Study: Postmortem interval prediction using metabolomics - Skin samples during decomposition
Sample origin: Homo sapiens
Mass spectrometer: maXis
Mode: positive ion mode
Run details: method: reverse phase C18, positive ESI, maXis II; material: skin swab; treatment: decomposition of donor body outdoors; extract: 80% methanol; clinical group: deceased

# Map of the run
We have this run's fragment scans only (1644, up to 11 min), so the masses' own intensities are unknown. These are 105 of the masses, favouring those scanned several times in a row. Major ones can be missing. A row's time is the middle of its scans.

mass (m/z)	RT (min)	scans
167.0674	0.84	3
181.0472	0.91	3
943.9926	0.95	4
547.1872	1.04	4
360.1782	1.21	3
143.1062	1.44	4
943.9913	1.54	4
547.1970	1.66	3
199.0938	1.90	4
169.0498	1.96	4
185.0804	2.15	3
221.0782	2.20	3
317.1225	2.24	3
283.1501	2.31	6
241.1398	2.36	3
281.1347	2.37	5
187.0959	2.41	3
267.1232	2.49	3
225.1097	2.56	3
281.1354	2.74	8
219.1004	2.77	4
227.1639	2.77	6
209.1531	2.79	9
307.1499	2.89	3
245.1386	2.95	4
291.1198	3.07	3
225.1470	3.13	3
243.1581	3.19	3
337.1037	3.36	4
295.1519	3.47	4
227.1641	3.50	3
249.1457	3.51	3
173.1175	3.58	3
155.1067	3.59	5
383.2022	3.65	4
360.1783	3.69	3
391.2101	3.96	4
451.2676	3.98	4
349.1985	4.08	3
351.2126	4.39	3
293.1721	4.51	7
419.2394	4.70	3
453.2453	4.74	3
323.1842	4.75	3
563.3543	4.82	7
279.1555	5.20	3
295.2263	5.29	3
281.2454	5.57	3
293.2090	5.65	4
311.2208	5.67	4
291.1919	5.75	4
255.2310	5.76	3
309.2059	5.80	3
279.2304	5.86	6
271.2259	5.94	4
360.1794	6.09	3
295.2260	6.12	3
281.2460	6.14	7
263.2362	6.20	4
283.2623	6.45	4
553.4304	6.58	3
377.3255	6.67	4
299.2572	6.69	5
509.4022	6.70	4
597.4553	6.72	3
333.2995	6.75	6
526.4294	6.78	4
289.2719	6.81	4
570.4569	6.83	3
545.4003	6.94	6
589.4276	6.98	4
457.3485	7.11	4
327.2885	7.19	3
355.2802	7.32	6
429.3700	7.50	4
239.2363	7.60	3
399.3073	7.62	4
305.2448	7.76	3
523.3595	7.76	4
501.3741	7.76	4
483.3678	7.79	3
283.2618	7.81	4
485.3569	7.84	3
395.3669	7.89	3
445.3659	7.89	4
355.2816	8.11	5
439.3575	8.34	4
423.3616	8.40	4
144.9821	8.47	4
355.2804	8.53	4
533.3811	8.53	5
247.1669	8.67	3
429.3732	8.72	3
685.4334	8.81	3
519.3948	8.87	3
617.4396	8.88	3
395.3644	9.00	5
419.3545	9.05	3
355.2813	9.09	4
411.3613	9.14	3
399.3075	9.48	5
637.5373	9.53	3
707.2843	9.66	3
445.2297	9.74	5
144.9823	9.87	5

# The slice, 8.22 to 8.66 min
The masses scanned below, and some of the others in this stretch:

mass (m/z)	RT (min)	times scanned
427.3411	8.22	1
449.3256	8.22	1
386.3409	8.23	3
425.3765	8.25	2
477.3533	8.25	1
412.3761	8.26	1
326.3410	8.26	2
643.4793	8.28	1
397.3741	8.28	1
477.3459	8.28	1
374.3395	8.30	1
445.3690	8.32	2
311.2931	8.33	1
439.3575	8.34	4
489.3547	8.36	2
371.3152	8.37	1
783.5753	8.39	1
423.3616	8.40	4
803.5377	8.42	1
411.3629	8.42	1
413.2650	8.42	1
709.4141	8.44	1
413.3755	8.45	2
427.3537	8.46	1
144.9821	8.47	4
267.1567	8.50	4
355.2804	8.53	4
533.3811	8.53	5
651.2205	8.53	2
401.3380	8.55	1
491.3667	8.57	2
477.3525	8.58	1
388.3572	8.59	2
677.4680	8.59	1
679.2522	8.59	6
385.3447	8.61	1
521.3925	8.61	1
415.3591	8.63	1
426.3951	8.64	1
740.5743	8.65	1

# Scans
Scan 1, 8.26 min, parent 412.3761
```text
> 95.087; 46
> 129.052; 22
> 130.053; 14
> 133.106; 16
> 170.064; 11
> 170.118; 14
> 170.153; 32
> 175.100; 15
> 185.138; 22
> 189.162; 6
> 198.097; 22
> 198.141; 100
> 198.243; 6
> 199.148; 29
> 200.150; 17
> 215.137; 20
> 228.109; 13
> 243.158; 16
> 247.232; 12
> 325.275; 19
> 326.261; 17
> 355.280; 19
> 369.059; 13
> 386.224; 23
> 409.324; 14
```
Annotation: By mass alone: 95.087 C7H11+. Ranked ion formulas (unconfirmed): C25H50NO3+, score 0.43. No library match.

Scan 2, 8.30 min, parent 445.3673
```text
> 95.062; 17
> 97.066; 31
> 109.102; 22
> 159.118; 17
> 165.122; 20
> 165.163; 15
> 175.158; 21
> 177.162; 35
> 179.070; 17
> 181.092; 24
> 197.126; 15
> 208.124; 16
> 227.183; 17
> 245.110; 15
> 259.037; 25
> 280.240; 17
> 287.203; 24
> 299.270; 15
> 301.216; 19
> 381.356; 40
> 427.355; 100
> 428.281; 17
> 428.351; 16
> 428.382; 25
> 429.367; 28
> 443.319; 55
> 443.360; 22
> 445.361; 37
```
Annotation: Best ion formula, uncertain: C29H49O3+.

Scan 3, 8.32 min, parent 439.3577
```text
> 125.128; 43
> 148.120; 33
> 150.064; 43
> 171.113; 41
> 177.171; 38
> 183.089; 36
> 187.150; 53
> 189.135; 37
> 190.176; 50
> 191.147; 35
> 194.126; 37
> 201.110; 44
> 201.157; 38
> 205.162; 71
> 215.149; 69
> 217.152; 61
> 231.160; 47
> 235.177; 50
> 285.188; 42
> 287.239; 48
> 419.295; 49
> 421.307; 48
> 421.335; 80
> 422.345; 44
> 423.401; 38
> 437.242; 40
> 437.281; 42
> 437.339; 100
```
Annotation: Best ion formula, uncertain: C30H47O2+. This scan alone may not settle the call. Much of the strong signal is not assigned to this ion.

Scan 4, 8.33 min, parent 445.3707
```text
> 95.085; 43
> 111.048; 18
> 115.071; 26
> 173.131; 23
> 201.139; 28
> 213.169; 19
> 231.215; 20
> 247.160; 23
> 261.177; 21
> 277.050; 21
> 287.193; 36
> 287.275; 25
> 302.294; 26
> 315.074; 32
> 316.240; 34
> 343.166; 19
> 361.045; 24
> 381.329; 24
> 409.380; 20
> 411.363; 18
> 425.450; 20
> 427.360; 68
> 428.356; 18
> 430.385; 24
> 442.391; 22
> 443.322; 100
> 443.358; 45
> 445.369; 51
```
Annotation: Best ion formula, uncertain: C29H49O3+. This scan alone may not settle the call. Much of the strong signal is not assigned to this ion.

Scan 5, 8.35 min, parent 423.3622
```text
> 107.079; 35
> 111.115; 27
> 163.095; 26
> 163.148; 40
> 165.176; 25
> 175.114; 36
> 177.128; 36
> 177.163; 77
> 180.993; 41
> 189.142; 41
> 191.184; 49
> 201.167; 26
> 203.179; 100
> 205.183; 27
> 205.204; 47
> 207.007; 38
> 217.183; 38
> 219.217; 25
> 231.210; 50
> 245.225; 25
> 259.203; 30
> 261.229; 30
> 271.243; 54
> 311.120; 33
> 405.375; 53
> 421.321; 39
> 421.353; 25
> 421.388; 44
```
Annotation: Best ion formula, uncertain: C30H47O+. Much of the strong signal is not assigned to this ion.

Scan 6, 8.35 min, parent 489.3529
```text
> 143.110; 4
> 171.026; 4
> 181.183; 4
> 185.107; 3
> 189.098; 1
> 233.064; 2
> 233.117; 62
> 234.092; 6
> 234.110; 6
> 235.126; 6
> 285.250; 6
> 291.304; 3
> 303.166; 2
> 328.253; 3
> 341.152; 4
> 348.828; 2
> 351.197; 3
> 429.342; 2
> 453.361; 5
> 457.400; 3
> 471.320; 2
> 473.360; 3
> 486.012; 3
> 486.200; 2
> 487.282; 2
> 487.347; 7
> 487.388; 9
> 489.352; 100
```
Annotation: C28H50NaO5+; most likely C28H50O5 as [M+Na]+. No structure assigned. This scan alone may not settle the call. Confidence 0.91.
Annotated peaks: 489.352 = precursor; 453.361 = C27H49O5+; 171.026 = C5H8NaO5+

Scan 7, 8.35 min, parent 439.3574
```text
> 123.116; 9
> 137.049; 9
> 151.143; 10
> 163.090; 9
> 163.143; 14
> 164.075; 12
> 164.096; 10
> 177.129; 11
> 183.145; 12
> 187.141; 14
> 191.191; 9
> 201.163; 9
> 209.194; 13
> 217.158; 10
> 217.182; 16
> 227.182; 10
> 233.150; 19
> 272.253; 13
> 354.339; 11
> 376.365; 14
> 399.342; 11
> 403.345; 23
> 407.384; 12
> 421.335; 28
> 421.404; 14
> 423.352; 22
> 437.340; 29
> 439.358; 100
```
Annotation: Best ion formula, uncertain: C30H47O2+. This scan alone may not settle the call. Much of the strong signal is not assigned to this ion.

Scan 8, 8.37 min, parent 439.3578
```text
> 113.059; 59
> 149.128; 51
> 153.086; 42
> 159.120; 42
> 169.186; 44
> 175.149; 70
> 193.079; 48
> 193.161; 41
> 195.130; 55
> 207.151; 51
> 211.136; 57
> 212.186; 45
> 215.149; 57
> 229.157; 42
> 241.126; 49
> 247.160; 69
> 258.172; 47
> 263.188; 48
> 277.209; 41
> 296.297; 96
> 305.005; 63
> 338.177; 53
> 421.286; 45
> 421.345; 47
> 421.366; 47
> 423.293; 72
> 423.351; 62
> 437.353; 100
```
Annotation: Best ion formula, uncertain: C30H47O2+. This scan alone may not settle the call. Much of the strong signal is not assigned to this ion.

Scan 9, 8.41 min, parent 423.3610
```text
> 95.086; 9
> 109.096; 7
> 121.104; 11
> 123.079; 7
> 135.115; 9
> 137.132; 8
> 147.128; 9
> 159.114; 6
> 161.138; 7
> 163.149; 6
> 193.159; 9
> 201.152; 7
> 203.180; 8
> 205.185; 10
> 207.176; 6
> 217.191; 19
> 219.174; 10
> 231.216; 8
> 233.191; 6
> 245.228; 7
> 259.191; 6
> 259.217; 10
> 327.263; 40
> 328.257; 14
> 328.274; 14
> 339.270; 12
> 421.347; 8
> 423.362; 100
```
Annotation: Best ion formula, uncertain: C30H47O+. This scan alone may not settle the call.

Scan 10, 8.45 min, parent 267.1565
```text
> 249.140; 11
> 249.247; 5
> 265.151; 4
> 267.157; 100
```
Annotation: Best ion formula, uncertain: C15H23O4+. This scan alone may not settle the call.

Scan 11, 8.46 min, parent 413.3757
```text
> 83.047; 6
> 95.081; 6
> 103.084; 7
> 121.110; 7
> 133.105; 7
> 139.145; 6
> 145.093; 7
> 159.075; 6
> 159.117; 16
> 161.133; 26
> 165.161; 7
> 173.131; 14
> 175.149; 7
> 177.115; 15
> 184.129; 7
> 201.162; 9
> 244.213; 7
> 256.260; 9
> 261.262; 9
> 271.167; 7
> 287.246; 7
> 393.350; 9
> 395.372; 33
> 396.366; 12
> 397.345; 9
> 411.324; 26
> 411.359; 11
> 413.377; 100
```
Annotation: Best ion formula, uncertain: C29H49O+.

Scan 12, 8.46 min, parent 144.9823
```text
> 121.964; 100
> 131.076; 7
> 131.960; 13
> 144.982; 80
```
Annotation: Best ion formula, uncertain: C5H2N2NaS+. This scan alone may not settle the call. Much of the strong signal is not assigned to this ion.

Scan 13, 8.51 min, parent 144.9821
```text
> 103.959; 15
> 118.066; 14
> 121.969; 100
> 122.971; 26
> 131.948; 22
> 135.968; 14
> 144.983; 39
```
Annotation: Likely inorganic or metal-containing ion. Confidence 0.80.

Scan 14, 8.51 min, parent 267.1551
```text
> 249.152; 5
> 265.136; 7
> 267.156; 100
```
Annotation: Best ion formula, uncertain: C15H23O4+. This scan alone may not settle the call.

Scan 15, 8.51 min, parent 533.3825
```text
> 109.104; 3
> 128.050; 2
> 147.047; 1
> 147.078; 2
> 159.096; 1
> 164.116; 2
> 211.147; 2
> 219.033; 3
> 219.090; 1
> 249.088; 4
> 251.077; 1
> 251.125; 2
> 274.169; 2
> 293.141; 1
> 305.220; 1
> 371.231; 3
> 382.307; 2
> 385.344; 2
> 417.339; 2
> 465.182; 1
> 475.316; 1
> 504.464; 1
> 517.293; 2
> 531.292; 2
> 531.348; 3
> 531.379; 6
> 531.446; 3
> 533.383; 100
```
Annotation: Best ion formula, uncertain: C30H54NaO6+. Another ion of the same compound would help confirm this.

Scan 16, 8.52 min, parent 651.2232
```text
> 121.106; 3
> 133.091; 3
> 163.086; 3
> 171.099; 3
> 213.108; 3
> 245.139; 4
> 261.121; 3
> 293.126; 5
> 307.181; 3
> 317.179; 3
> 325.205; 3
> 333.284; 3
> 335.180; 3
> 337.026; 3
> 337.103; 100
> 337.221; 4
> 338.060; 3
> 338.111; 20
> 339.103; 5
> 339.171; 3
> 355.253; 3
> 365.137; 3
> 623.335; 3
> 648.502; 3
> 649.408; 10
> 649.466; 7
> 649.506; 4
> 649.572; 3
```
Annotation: Best ion formula, uncertain: C36H36NaO10+. This scan alone may not settle the call. Confidence 0.82.
Annotated peaks: 293.126 = C12H21O8+

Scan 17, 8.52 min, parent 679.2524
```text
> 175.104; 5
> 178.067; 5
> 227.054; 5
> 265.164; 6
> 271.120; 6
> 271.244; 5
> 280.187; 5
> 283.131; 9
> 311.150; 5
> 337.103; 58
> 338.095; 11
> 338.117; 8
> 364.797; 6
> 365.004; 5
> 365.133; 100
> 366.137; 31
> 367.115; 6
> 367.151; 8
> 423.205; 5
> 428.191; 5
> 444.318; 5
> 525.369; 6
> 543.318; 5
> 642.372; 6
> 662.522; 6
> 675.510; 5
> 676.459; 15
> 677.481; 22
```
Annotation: Ranked ion formulas (unconfirmed): C33H43O15+, score 0.13. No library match.

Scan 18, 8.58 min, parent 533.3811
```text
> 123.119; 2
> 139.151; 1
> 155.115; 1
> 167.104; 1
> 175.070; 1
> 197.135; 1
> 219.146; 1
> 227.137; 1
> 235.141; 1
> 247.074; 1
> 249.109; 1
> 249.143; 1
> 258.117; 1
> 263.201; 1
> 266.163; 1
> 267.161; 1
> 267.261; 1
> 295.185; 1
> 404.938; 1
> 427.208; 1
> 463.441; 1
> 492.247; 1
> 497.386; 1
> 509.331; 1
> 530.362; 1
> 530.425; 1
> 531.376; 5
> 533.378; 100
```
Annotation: Best ion formula, uncertain: C30H54NaO6+. Another ion of the same compound would help confirm this.

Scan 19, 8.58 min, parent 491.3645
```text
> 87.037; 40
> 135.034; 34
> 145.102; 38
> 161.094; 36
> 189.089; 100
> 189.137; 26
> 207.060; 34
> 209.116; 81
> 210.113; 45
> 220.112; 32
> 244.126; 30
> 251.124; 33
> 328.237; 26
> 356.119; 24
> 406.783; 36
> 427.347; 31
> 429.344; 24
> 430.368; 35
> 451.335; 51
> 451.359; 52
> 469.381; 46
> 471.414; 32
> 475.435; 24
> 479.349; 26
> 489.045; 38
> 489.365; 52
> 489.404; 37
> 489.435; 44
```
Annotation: Losses from the precursor: CH2O2 + H2O to 427.347. By mass alone: 145.102 C11H13+. No confident formula. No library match.

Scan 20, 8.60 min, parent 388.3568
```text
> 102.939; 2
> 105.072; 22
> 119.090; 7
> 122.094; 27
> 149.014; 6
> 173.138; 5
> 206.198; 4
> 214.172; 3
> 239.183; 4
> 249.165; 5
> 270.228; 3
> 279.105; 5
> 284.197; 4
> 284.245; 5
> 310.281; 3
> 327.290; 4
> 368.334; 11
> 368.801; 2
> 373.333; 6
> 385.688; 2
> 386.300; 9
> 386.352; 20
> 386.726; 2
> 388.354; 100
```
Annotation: Ion formula C26H46NO+; adduct and structure open. This scan alone may not settle the call.

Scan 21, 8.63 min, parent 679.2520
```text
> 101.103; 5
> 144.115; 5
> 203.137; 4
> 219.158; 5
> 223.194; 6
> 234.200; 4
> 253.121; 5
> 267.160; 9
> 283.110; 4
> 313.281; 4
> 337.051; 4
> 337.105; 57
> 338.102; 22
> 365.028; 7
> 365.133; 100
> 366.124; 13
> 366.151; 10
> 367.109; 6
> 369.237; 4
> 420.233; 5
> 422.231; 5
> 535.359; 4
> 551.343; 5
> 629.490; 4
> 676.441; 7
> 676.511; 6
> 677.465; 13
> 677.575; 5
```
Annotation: Ranked ion formulas (unconfirmed): C40H39O10+, score 0.31. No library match.

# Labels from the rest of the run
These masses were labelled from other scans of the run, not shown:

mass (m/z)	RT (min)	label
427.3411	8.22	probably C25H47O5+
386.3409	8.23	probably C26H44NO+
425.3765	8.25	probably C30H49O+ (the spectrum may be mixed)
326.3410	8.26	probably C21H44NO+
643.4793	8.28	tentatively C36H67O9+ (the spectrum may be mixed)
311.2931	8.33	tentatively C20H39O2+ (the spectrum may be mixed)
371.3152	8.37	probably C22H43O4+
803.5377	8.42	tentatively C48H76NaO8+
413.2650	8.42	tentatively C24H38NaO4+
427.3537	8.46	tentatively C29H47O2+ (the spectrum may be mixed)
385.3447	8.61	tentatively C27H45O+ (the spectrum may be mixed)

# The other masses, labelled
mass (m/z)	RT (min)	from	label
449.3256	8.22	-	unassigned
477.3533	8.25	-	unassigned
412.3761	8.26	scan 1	unassigned
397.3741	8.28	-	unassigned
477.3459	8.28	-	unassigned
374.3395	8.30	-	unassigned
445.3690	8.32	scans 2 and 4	tentatively C29H49O3+
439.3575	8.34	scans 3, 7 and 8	tentatively C30H47O2+ (the spectrum may be mixed)
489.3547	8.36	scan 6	probably C28H50O5 [M+Na]+
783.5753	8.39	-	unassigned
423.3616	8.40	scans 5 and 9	tentatively C30H47O+ (the spectrum may be mixed)
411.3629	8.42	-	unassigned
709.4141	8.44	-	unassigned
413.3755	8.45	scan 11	tentatively C29H49O+
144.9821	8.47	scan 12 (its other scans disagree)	tentatively C5H2N2NaS+ (the spectrum may be mixed)
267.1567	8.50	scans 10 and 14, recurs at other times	tentatively C15H23O4+ (perhaps background, or a peak's tail)
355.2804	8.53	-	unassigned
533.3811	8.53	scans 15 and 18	tentatively C30H54NaO6+
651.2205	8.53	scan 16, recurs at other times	tentatively C36H36NaO10+ (perhaps background, or a peak's tail)
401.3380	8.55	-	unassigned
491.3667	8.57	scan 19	unassigned
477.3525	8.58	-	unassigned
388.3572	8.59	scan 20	probably C26H46NO+
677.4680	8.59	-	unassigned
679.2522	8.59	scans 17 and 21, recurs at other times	unassigned (perhaps background, or a peak's tail)
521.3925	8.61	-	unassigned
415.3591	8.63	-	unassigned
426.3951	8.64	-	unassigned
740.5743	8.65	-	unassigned